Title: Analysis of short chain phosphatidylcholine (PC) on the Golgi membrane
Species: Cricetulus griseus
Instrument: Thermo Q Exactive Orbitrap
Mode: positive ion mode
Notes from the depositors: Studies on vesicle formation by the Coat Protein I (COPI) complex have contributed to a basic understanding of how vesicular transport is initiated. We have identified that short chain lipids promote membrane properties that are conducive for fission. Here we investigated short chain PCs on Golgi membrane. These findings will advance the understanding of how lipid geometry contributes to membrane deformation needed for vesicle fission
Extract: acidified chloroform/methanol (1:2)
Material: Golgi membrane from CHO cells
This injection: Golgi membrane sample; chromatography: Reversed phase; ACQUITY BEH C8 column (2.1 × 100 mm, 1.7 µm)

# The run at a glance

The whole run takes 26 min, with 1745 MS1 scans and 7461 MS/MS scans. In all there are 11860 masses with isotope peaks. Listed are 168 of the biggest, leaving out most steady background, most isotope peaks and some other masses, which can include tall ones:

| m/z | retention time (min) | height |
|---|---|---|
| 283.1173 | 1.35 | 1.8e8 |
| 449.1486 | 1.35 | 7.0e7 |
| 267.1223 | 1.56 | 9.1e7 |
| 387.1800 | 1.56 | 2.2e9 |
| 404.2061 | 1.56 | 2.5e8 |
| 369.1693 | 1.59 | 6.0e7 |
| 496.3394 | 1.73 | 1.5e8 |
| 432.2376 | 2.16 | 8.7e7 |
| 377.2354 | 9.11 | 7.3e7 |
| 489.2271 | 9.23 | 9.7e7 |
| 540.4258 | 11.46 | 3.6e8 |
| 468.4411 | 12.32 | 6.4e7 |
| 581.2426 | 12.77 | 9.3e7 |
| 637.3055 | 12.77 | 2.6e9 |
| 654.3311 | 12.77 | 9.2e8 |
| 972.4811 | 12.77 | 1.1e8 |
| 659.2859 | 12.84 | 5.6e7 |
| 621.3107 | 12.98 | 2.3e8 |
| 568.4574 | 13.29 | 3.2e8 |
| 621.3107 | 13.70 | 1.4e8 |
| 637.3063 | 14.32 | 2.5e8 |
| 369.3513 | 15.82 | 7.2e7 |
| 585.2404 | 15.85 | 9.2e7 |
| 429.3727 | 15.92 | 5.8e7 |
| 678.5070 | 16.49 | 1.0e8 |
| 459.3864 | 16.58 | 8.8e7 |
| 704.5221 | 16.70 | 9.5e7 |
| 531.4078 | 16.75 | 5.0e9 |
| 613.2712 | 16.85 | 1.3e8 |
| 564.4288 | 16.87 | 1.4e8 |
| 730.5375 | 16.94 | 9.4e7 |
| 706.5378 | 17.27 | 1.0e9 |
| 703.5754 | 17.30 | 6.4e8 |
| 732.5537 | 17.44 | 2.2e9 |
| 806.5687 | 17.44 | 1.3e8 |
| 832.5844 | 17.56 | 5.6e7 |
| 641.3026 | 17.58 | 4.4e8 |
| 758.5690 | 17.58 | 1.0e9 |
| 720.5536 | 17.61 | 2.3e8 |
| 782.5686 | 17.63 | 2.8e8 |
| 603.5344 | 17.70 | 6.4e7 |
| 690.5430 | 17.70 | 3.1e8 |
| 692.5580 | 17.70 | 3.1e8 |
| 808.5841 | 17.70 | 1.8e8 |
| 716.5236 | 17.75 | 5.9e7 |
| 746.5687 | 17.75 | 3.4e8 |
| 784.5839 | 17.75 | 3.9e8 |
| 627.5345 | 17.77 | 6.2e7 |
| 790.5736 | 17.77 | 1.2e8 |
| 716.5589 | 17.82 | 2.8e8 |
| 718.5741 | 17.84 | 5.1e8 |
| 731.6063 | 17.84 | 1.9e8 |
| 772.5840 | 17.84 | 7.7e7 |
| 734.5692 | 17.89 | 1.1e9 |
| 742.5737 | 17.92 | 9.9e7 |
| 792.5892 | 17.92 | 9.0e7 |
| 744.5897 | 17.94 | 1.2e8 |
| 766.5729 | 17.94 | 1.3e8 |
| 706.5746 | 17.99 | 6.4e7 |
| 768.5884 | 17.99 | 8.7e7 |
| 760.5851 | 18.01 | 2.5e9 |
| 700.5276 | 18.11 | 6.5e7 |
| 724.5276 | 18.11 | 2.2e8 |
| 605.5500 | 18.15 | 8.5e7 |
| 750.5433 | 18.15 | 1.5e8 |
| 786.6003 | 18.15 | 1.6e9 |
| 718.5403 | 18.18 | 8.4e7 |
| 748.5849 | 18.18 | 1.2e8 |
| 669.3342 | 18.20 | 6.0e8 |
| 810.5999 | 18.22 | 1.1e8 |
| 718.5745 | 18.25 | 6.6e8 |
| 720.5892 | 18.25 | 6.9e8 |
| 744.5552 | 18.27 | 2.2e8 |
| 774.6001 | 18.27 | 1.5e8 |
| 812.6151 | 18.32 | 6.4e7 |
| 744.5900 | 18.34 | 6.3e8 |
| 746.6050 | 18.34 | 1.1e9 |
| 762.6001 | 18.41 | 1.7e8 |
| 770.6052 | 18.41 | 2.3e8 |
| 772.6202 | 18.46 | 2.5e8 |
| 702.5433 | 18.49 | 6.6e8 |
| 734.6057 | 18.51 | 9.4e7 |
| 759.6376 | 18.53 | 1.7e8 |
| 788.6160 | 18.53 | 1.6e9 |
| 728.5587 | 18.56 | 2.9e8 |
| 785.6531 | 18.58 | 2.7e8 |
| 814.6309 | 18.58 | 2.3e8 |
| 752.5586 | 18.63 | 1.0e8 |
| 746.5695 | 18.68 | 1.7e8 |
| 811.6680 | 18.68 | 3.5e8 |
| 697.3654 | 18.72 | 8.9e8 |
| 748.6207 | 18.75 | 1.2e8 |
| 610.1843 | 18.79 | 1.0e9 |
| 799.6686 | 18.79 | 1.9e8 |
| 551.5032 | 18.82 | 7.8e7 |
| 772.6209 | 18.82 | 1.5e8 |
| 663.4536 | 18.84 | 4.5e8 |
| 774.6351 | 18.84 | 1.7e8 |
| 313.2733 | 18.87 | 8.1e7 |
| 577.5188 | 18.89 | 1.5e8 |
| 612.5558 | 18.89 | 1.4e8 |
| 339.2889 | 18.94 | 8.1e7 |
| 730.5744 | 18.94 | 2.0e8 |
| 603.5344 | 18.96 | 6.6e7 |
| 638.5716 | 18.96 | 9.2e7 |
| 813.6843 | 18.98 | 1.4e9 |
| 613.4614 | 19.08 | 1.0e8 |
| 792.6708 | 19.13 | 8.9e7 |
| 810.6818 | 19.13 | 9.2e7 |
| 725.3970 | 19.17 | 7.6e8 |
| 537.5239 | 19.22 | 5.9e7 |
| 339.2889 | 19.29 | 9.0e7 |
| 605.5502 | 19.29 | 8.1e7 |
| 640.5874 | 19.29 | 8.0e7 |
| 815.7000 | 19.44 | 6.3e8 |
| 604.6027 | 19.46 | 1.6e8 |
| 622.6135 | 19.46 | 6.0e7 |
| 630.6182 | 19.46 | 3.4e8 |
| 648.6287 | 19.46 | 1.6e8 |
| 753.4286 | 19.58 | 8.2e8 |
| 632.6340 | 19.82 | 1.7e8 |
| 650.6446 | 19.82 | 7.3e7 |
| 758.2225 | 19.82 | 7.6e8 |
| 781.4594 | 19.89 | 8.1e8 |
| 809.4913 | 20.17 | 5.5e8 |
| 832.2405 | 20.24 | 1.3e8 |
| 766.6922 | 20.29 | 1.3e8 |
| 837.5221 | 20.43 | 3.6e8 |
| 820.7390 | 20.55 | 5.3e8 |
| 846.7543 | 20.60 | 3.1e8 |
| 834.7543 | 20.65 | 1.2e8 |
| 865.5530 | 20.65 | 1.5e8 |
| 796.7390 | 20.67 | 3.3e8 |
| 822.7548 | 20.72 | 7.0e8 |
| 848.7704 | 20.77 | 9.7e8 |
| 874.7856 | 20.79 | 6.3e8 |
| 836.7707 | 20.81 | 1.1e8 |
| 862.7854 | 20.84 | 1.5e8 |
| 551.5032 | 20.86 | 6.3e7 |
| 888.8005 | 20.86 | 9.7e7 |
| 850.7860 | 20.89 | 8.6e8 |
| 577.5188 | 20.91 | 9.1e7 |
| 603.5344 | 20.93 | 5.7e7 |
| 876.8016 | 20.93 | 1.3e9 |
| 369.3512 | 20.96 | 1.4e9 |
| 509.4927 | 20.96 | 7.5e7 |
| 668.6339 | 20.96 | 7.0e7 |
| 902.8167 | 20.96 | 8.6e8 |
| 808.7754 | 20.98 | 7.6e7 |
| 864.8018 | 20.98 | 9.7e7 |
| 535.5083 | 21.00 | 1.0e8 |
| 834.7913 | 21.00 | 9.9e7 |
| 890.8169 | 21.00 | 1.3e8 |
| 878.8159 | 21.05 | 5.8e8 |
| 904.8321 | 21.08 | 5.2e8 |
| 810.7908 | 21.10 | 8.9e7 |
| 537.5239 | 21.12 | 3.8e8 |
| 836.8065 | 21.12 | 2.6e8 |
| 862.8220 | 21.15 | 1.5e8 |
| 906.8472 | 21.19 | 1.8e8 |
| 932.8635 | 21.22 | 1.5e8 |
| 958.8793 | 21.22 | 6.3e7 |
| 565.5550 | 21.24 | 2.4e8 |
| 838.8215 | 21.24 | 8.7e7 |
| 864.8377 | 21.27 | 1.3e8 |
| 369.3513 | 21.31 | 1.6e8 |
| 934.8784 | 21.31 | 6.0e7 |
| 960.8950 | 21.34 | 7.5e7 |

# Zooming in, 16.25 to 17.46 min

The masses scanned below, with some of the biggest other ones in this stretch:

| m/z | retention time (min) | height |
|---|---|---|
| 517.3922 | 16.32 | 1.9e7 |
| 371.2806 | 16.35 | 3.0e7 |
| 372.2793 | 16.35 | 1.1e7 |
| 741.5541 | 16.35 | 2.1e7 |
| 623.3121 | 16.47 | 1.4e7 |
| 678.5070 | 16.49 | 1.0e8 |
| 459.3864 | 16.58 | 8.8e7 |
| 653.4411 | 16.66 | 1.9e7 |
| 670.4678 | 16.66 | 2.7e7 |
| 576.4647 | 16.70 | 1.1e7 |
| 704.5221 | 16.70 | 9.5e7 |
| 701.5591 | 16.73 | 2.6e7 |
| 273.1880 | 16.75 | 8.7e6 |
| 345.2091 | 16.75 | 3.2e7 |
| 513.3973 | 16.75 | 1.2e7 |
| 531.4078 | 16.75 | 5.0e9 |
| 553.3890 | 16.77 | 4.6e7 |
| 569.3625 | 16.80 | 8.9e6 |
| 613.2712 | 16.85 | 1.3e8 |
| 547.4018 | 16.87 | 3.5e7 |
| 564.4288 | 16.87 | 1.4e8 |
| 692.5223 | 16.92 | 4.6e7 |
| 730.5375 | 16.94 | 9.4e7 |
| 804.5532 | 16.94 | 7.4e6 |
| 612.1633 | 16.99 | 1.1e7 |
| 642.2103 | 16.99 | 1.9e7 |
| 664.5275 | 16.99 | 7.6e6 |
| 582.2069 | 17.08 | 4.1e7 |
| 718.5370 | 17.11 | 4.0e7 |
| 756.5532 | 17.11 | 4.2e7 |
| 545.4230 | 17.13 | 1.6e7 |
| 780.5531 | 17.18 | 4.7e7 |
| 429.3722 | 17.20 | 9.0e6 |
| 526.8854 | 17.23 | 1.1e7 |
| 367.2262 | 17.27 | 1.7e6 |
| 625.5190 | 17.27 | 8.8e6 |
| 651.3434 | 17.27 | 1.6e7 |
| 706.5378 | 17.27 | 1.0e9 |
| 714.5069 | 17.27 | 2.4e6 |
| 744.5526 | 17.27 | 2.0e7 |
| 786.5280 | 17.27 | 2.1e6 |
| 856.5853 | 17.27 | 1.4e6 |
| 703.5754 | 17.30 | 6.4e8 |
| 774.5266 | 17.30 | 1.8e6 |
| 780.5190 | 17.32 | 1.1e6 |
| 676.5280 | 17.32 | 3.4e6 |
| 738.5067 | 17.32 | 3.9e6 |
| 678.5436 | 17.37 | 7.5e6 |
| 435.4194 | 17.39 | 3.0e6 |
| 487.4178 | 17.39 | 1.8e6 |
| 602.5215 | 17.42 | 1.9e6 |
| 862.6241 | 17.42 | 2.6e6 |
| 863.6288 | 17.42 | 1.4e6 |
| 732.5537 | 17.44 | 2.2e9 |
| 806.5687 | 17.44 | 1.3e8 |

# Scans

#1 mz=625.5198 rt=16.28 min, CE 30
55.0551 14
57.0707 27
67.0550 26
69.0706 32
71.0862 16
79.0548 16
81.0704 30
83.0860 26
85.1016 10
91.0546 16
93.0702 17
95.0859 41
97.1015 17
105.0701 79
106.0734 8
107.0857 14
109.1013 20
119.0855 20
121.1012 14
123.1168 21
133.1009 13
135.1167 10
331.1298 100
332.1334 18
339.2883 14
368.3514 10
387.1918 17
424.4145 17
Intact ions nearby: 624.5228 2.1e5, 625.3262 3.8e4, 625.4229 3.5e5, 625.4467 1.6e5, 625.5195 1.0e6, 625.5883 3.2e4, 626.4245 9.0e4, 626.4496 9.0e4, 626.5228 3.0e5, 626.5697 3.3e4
Ion formula C41H69O4+; adduct and structure open. Class: Glycerolipids. This scan alone may not settle the call.
Assigned peaks:
- m/z 135.1167 C10H15+
- m/z 133.1009 C10H13+
- m/z 121.1012 C9H13+
- m/z 119.0855 C9H11+
- m/z 109.1013 C8H13+
- m/z 107.0857 C8H11+
- m/z 105.0701 C8H9+
- m/z 97.1015 C7H13+
- m/z 95.0859 C7H11+
- m/z 93.0702 C7H9+
- m/z 91.0546 C7H7+
- m/z 85.1016 C6H13+
- m/z 83.0860 C6H11+
- m/z 81.0704 C6H9+
- m/z 79.0548 C6H7+
- m/z 71.0862 C5H11+
- m/z 69.0706 C5H9+
- m/z 67.0550 C5H7+
- m/z 57.0707 C4H9+
- m/z 55.0551 C4H7+

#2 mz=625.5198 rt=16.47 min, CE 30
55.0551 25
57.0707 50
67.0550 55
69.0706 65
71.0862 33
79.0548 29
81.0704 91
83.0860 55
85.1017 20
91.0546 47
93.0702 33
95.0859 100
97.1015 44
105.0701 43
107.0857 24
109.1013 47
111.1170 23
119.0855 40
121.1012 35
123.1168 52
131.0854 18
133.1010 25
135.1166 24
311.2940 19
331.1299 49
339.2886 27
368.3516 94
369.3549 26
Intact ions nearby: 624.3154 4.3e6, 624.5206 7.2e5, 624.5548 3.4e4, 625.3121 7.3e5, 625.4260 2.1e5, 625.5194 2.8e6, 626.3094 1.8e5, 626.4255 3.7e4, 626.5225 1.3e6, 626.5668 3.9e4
Ion C41H69O4+, likely [M+H-H2O]+ of C41H70O5; structure open. Class: Glycerolipids.
Assigned peaks:
- m/z 311.2940 C20H39O2+
- m/z 135.1166 C10H15+
- m/z 133.1010 C10H13+
- m/z 131.0854 C10H11+
- m/z 121.1012 C9H13+
- m/z 119.0855 C9H11+
- m/z 111.1170 C8H15+
- m/z 109.1013 C8H13+
- m/z 107.0857 C8H11+
- m/z 105.0701 C8H9+
- m/z 97.1015 C7H13+
- m/z 95.0859 C7H11+
- m/z 93.0702 C7H9+
- m/z 91.0546 C7H7+
- m/z 85.1017 C6H13+
- m/z 83.0860 C6H11+
- m/z 81.0704 C6H9+
- m/z 79.0548 C6H7+
- m/z 71.0862 C5H11+
- m/z 69.0706 C5H9+
- m/z 67.0550 C5H7+
- m/z 57.0707 C4H9+
- m/z 55.0551 C4H7+

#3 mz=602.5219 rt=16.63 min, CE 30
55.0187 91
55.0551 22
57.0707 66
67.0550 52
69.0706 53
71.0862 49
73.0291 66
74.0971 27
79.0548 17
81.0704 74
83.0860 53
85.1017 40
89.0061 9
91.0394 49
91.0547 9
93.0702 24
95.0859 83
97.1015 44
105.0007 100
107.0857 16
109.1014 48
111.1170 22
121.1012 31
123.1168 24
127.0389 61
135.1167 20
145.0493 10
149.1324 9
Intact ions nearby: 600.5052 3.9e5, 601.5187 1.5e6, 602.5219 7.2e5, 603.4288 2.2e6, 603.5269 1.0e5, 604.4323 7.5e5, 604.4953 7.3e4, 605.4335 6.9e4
Ion formula C39H69O4+; adduct and structure open. Class: Glycerolipids. The selected precursor is its M+1 isotope peak.

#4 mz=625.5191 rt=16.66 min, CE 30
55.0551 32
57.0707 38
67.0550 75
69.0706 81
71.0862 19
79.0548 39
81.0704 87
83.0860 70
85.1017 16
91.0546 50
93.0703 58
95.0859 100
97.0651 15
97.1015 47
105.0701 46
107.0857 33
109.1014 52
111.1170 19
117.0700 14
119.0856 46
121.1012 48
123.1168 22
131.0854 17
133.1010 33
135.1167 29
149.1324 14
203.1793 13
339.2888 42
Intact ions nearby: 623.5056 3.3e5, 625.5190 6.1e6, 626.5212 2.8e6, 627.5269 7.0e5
Ion formula C41H69O4+; adduct and structure open. Class: Glycerolipids.
Assigned peaks:
- m/z 339.2888 C21H39O3+
- m/z 203.1793 C15H23+
- m/z 149.1324 C11H17+
- m/z 135.1167 C10H15+
- m/z 133.1010 C10H13+
- m/z 131.0854 C10H11+
- m/z 121.1012 C9H13+
- m/z 119.0856 C9H11+
- m/z 117.0700 C9H9+
- m/z 111.1170 C8H15+
- m/z 109.1014 C8H13+
- m/z 107.0857 C8H11+
- m/z 105.0701 C8H9+
- m/z 97.1015 C7H13+
- m/z 97.0651 C6H9O+
- m/z 95.0859 C7H11+
- m/z 93.0703 C7H9+
- m/z 91.0546 C7H7+
- m/z 85.1017 C6H13+
- m/z 83.0860 C6H11+
- m/z 81.0704 C6H9+
- m/z 79.0548 C6H7+
- m/z 71.0862 C5H11+
- m/z 69.0706 C5H9+
- m/z 67.0550 C5H7+
- m/z 57.0707 C4H9+
- m/z 55.0551 C4H7+

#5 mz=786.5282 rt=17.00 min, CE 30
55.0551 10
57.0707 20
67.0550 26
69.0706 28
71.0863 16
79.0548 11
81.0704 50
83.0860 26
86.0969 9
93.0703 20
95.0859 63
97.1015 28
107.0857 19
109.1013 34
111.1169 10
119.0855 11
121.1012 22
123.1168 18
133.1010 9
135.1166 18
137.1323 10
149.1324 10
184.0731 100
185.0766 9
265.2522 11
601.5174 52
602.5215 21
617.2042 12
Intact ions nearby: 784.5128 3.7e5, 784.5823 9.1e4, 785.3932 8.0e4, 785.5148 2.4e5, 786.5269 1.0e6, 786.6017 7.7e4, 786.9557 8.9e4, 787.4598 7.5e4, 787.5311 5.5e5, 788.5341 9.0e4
Level 3: PS 36:3 | C42H76NO10P | [M+H]+.
Assigned peaks:
- m/z 265.2522 C18H33O+
- m/z 149.1324 C11H17+
- m/z 137.1323 C10H17+
- m/z 135.1166 C10H15+
- m/z 133.1010 C10H13+
- m/z 121.1012 C9H13+
- m/z 119.0855 C9H11+
- m/z 111.1169 C8H15+
- m/z 109.1013 C8H13+
- m/z 107.0857 C8H11+
- m/z 97.1015 C7H13+
- m/z 95.0859 C7H11+
- m/z 93.0703 C7H9+
- m/z 83.0860 C6H11+
- m/z 81.0704 C6H9+
- m/z 79.0548 C6H7+
- m/z 71.0863 C5H11+
- m/z 69.0706 C5H9+
- m/z 67.0550 C5H7+
- m/z 57.0707 C4H9+
- m/z 55.0551 C4H7+

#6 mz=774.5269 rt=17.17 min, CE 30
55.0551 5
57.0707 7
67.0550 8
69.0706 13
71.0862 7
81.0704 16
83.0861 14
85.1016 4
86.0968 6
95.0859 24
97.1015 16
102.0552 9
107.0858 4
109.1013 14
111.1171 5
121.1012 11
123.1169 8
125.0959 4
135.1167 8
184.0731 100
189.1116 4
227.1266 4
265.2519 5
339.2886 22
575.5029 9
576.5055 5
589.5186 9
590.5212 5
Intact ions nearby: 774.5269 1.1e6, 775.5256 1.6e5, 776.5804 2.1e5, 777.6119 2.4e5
Best ion formula, uncertain: C41H77NO10P+.
Assigned peaks:
- m/z 589.5186 C38H69O4+
- m/z 575.5029 C37H67O4+
- m/z 189.1116 C9H17O4+
- m/z 184.0731 C5H15NO4P+
- m/z 135.1167 C10H15+
- m/z 125.0959 C8H13O+
- m/z 121.1012 C9H13+
- m/z 111.1171 C8H15+
- m/z 109.1013 C8H13+
- m/z 107.0858 C8H11+
- m/z 102.0552 C4H8NO2+
- m/z 97.1015 C7H13+
- m/z 95.0859 C7H11+
- m/z 86.0968 C5H12N+
- m/z 85.1016 C6H13+
- m/z 83.0861 C6H11+
- m/z 81.0704 C6H9+
- m/z 71.0862 C5H11+
- m/z 69.0706 C5H9+
- m/z 67.0550 C5H7+
- m/z 57.0707 C4H9+
- m/z 55.0551 C4H7+

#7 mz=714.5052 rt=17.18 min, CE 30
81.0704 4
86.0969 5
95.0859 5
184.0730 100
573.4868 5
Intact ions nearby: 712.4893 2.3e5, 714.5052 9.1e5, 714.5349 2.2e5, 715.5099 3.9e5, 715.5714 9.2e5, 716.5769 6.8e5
Best ion formula, uncertain: C39H73NO8P+.
Assigned peaks:
- m/z 573.4868 C37H65O4+
- m/z 184.0730 C5H15NO4P+
- m/z 95.0859 C7H11+
- m/z 86.0969 C5H12N+

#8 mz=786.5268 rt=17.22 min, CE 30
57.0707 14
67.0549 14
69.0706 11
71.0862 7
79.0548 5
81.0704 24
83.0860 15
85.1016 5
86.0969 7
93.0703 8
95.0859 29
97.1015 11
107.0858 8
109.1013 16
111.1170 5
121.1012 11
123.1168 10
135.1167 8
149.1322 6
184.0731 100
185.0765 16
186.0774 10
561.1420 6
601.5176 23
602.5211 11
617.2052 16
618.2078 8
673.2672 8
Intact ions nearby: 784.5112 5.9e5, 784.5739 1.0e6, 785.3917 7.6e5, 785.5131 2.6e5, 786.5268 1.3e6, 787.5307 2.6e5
Ion C42H77NO10P+, likely [M+H]+ of C42H76NO10P; structure open. Class: Glycerophospholipids.
Assigned peaks:
- m/z 184.0731 C5H15NO4P+
- m/z 149.1322 C11H17+
- m/z 135.1167 C10H15+
- m/z 121.1012 C9H13+
- m/z 111.1170 C8H15+
- m/z 109.1013 C8H13+
- m/z 107.0858 C8H11+
- m/z 97.1015 C7H13+
- m/z 95.0859 C7H11+
- m/z 93.0703 C7H9+
- m/z 86.0969 C5H12N+
- m/z 85.1016 C6H13+
- m/z 83.0860 C6H11+
- m/z 81.0704 C6H9+
- m/z 79.0548 C6H7+
- m/z 71.0862 C5H11+
- m/z 69.0706 C5H9+
- m/z 67.0549 C5H7+
- m/z 57.0707 C4H9+

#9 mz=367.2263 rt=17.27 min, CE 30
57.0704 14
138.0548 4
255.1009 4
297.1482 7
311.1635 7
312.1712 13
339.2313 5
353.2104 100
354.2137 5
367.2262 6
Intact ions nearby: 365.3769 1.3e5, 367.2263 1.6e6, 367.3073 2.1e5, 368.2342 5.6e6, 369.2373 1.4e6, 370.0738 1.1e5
Ion C24H31O3+, likely [M+H]+ of C24H30O3; structure open.

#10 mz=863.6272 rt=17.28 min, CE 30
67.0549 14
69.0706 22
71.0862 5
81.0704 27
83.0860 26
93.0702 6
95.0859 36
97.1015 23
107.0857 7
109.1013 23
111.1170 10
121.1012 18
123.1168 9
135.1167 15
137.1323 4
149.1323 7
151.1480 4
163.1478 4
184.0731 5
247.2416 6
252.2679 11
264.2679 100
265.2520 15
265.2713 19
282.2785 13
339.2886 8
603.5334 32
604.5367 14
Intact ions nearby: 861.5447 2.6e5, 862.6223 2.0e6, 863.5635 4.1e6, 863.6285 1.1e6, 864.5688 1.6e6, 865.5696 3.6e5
Ion formula C46H88NO13+; adduct and structure open. Class: Sphingolipids. The selected precursor is its M+1 isotope peak. The spectrum may be mixed.

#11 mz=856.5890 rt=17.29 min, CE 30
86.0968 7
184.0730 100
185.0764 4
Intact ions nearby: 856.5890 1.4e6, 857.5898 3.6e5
[M+H]+ of PC 42:9, C50H82NO8P.
Assigned peaks:
- m/z 184.0730 C5H15NO4P+
- m/z 86.0968 C5H12N+

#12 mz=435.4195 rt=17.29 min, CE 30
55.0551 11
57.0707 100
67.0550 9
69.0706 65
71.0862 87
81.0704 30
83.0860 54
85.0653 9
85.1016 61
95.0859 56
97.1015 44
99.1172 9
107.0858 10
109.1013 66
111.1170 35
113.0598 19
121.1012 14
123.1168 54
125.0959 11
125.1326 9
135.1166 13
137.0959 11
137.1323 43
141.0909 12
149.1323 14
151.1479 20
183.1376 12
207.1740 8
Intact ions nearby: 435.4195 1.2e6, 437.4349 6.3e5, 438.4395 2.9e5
Ion C29H55O2+, likely [M+H]+ of C29H54O2; structure open.
Assigned peaks:
- m/z 207.1740 C14H23O+
- m/z 183.1376 C11H19O2+
- m/z 151.1479 C11H19+
- m/z 149.1323 C11H17+
- m/z 141.0909 C8H13O2+
- m/z 137.1323 C10H17+
- m/z 137.0959 C9H13O+
- m/z 135.1166 C10H15+
- m/z 125.1326 C9H17+
- m/z 125.0959 C8H13O+
- m/z 121.1012 C9H13+
- m/z 113.0598 C6H9O2+
- m/z 111.1170 C8H15+
- m/z 109.1013 C8H13+
- m/z 107.0858 C8H11+
- m/z 99.1172 C7H15+
- m/z 97.1015 C7H13+
- m/z 95.0859 C7H11+
- m/z 85.1016 C6H13+
- m/z 85.0653 C5H9O+
- m/z 83.0860 C6H11+
- m/z 81.0704 C6H9+
- m/z 71.0862 C5H11+
- m/z 69.0706 C5H9+
- m/z 67.0550 C5H7+
- m/z 57.0707 C4H9+
- m/z 55.0551 C4H7+

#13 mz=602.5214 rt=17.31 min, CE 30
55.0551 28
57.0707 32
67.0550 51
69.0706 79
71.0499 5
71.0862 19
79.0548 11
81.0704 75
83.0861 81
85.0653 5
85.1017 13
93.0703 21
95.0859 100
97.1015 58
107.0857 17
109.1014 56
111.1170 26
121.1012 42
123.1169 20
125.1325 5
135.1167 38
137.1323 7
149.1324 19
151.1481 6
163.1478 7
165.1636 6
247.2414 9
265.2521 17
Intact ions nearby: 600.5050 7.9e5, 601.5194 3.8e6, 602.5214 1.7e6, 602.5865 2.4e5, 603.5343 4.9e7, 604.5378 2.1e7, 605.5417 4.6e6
Best ion formula, uncertain: C39H69O4+.

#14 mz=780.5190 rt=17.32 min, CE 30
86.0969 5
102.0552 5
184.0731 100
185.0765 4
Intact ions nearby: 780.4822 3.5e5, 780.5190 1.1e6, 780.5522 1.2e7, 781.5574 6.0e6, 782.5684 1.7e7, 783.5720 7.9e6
Best ion formula, uncertain: C43H75NO9P+. The spectrum may be mixed.
Assigned peaks:
- m/z 184.0731 C5H15NO4P+
- m/z 102.0552 C4H8NO2+
- m/z 86.0969 C5H12N+

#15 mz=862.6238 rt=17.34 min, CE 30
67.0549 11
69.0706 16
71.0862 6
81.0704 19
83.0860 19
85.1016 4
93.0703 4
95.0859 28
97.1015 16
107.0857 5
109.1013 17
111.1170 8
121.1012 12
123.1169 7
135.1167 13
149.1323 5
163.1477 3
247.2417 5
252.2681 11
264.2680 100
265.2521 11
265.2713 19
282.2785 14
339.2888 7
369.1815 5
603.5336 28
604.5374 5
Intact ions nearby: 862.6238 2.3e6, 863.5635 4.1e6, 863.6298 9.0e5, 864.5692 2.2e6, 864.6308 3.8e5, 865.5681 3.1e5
Ion formula C46H88NO13+; adduct and structure open. Class: Sphingolipids.
Assigned peaks:
- m/z 603.5336 C39H71O4+
- m/z 339.2888 C21H39O3+
- m/z 265.2521 C18H33O+
- m/z 252.2681 C17H34N+
- m/z 247.2417 C18H31+
- m/z 149.1323 C11H17+
- m/z 135.1167 C10H15+
- m/z 121.1012 C9H13+
- m/z 111.1170 C8H15+
- m/z 109.1013 C8H13+
- m/z 107.0857 C8H11+
- m/z 97.1015 C7H13+
- m/z 95.0859 C7H11+
- m/z 93.0703 C7H9+
- m/z 83.0860 C6H11+
- m/z 81.0704 C6H9+
- m/z 71.0862 C5H11+
- m/z 69.0706 C5H9+
- m/z 67.0549 C5H7+

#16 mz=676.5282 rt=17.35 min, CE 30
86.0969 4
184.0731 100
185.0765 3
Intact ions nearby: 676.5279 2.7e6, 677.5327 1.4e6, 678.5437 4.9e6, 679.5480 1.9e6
Lipid: PC O-29:1 (C37H74NO7P, [M+H]+). Sum composition; the individual chains are not resolved.
Assigned peaks:
- m/z 184.0731 C5H15NO4P+
- m/z 86.0969 C5H12N+

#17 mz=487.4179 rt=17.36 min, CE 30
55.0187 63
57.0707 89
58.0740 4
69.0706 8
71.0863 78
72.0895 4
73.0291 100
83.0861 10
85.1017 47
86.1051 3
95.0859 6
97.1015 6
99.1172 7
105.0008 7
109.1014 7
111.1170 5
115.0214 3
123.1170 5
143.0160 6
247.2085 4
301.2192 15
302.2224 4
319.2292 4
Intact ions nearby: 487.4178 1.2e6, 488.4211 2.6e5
By mass alone: 109.1014 C8H13+, 99.1172 C7H15+, 97.1015 C7H13+, 95.0859 C7H11+, 85.1017 C6H13+, 83.0861 C6H11+, 73.0291 C3H5O2+, 71.0863 C5H11+.

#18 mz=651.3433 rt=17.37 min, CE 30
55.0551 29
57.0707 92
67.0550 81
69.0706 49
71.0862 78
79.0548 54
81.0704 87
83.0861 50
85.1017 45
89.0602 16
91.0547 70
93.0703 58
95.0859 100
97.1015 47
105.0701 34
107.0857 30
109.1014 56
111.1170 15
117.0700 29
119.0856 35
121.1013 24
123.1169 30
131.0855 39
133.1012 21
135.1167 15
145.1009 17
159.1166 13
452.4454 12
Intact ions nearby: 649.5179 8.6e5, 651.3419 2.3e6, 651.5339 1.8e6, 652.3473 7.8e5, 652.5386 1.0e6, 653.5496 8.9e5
By mass alone: 159.1166 C12H15+, 145.1009 C11H13+, 135.1167 C10H15+, 133.1012 C10H13+, 131.0855 C10H11+, 121.1013 C9H13+, 119.0856 C9H11+, 117.0700 C9H9+, 111.1170 C8H15+, 109.1014 C8H13+, 107.0857 C8H11+, 105.0701 C8H9+, 97.1015 C7H13+, 95.0859 C7H11+, 93.0703 C7H9+, 91.0547 C7H7+, 89.0602 C4H9O2+, 85.1017 C6H13+, 83.0861 C6H11+, 81.0704 C6H9+, 79.0548 C6H7+, 71.0862 C5H11+, 69.0706 C5H9+, 67.0550 C5H7+. Often a marker: 91.0547 (benzyl or tropylium), 89.0602 (polyethylene glycol unit); isomers are possible.

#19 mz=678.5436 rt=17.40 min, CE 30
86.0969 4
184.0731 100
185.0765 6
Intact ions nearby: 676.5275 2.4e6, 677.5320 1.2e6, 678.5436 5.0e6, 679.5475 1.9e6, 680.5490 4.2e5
Level 3: PC O-29:0 | C37H76NO7P | [M+H]+.
Assigned peaks:
- m/z 184.0731 C5H15NO4P+
- m/z 86.0969 C5H12N+

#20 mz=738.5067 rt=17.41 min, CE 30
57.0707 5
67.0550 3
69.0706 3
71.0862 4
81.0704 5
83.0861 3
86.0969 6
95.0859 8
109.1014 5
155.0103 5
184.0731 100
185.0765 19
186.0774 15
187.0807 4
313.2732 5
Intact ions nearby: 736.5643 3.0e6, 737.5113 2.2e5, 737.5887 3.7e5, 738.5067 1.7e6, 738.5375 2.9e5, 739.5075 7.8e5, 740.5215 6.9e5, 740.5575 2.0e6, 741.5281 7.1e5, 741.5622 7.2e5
Ion formula C41H73NO8P+; adduct and structure open. Class: Glycerophospholipids.
Assigned peaks:
- m/z 313.2732 C19H37O3+
- m/z 184.0731 C5H15NO4P+
- m/z 155.0103 C3H8O5P+
- m/z 109.1014 C8H13+
- m/z 95.0859 C7H11+
- m/z 86.0969 C5H12N+
- m/z 81.0704 C6H9+
- m/z 71.0862 C5H11+
- m/z 57.0707 C4H9+

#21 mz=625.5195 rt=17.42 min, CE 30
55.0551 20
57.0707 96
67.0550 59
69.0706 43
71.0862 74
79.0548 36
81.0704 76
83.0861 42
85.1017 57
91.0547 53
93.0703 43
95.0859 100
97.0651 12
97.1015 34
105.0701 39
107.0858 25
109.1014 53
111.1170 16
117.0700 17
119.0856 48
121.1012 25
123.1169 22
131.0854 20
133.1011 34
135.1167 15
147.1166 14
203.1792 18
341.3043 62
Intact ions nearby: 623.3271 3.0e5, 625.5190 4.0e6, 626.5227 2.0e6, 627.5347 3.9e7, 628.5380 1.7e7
Ion C41H69O4+, likely [M+H-H2O]+ of C41H70O5; structure open. Class: Glycerolipids.
Assigned peaks:
- m/z 203.1792 C15H23+
- m/z 147.1166 C11H15+
- m/z 135.1167 C10H15+
- m/z 133.1011 C10H13+
- m/z 131.0854 C10H11+
- m/z 121.1012 C9H13+
- m/z 119.0856 C9H11+
- m/z 117.0700 C9H9+
- m/z 111.1170 C8H15+
- m/z 109.1014 C8H13+
- m/z 107.0858 C8H11+
- m/z 105.0701 C8H9+
- m/z 97.1015 C7H13+
- m/z 97.0651 C6H9O+
- m/z 95.0859 C7H11+
- m/z 93.0703 C7H9+
- m/z 91.0547 C7H7+
- m/z 85.1017 C6H13+
- m/z 83.0861 C6H11+
- m/z 81.0704 C6H9+
- m/z 79.0548 C6H7+
- m/z 71.0862 C5H11+
- m/z 69.0706 C5H9+
- m/z 67.0550 C5H7+
- m/z 57.0707 C4H9+
- m/z 55.0551 C4H7+

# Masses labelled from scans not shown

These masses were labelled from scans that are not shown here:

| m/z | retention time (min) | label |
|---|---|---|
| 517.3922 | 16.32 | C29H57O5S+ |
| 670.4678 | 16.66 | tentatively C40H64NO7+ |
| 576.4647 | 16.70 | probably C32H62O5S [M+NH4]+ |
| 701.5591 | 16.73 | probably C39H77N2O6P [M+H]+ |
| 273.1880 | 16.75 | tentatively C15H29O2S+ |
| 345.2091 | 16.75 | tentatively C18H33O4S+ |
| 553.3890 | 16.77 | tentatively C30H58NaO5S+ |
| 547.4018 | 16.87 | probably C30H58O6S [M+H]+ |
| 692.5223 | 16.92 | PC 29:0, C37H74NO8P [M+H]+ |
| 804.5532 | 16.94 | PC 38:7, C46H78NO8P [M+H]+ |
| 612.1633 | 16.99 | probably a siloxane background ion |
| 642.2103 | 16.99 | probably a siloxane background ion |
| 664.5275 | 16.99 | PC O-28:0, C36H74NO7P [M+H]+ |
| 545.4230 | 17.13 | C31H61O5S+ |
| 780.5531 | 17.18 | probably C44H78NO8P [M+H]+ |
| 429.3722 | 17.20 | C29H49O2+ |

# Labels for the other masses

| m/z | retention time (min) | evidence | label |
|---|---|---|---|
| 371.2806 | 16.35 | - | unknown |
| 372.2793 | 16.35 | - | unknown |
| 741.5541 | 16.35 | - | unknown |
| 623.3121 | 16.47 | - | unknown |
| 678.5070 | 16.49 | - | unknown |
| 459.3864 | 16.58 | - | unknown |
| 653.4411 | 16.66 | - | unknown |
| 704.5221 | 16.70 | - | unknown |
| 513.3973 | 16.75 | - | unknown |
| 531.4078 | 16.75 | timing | probably [M+H]+ of the molecule that gives 553.3890 (tentatively C30H58O5S) |
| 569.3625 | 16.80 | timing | probably [M+K]+ of the molecule that gives 553.3890 (tentatively C30H58O5S) |
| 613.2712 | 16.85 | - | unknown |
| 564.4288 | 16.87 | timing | probably [M+NH4]+ of the molecule that gives 547.4018 (C30H58O6S) |
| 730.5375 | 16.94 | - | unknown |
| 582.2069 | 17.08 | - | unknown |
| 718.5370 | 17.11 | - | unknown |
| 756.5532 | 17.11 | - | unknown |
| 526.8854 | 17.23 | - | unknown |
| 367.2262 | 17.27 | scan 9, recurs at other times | probably C24H30O3 [M+H]+ (perhaps background, or a peak's tail) |
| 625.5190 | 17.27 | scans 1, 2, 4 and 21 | probably C41H70O5 [M+H-H2O]+ |
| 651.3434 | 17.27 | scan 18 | unknown |
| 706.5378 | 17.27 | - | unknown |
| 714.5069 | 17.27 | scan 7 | tentatively C39H73NO8P+ |
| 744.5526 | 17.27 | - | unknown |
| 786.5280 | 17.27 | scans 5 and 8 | PS 36:3, C42H76NO10P [M+H]+ |
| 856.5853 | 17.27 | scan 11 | PC 42:9, C50H82NO8P [M+H]+ |
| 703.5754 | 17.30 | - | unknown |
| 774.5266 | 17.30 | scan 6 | tentatively C41H77NO10P+ |
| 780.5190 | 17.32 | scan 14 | tentatively C43H75NO9P+ (the spectrum may be mixed) |
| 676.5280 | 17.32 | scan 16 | PC O-29:1, C37H74NO7P [M+H]+ |
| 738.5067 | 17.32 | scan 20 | C41H73NO8P+ |
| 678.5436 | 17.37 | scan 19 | PC O-29:0, C37H76NO7P [M+H]+ |
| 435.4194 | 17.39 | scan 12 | probably C29H54O2 [M+H]+ |
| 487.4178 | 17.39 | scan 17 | unknown |
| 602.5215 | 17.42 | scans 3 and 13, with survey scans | probably an isotope peak of 601.5193 |
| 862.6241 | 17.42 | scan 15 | C46H88NO13+ |
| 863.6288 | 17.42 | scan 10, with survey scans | probably an isotope peak of 862.6241 |
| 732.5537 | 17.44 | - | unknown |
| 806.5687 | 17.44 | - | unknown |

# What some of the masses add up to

- At 16.77 min, 3 masses probably come from one molecule, C30H58O5S: 553.3890 [M+Na]+, 531.4078 [M+H]+ and 569.3625 [M+K]+.
- At 16.87 min, 2 masses probably come from one molecule, C30H58O6S: 547.4018 [M+H]+ and 564.4288 [M+NH4]+.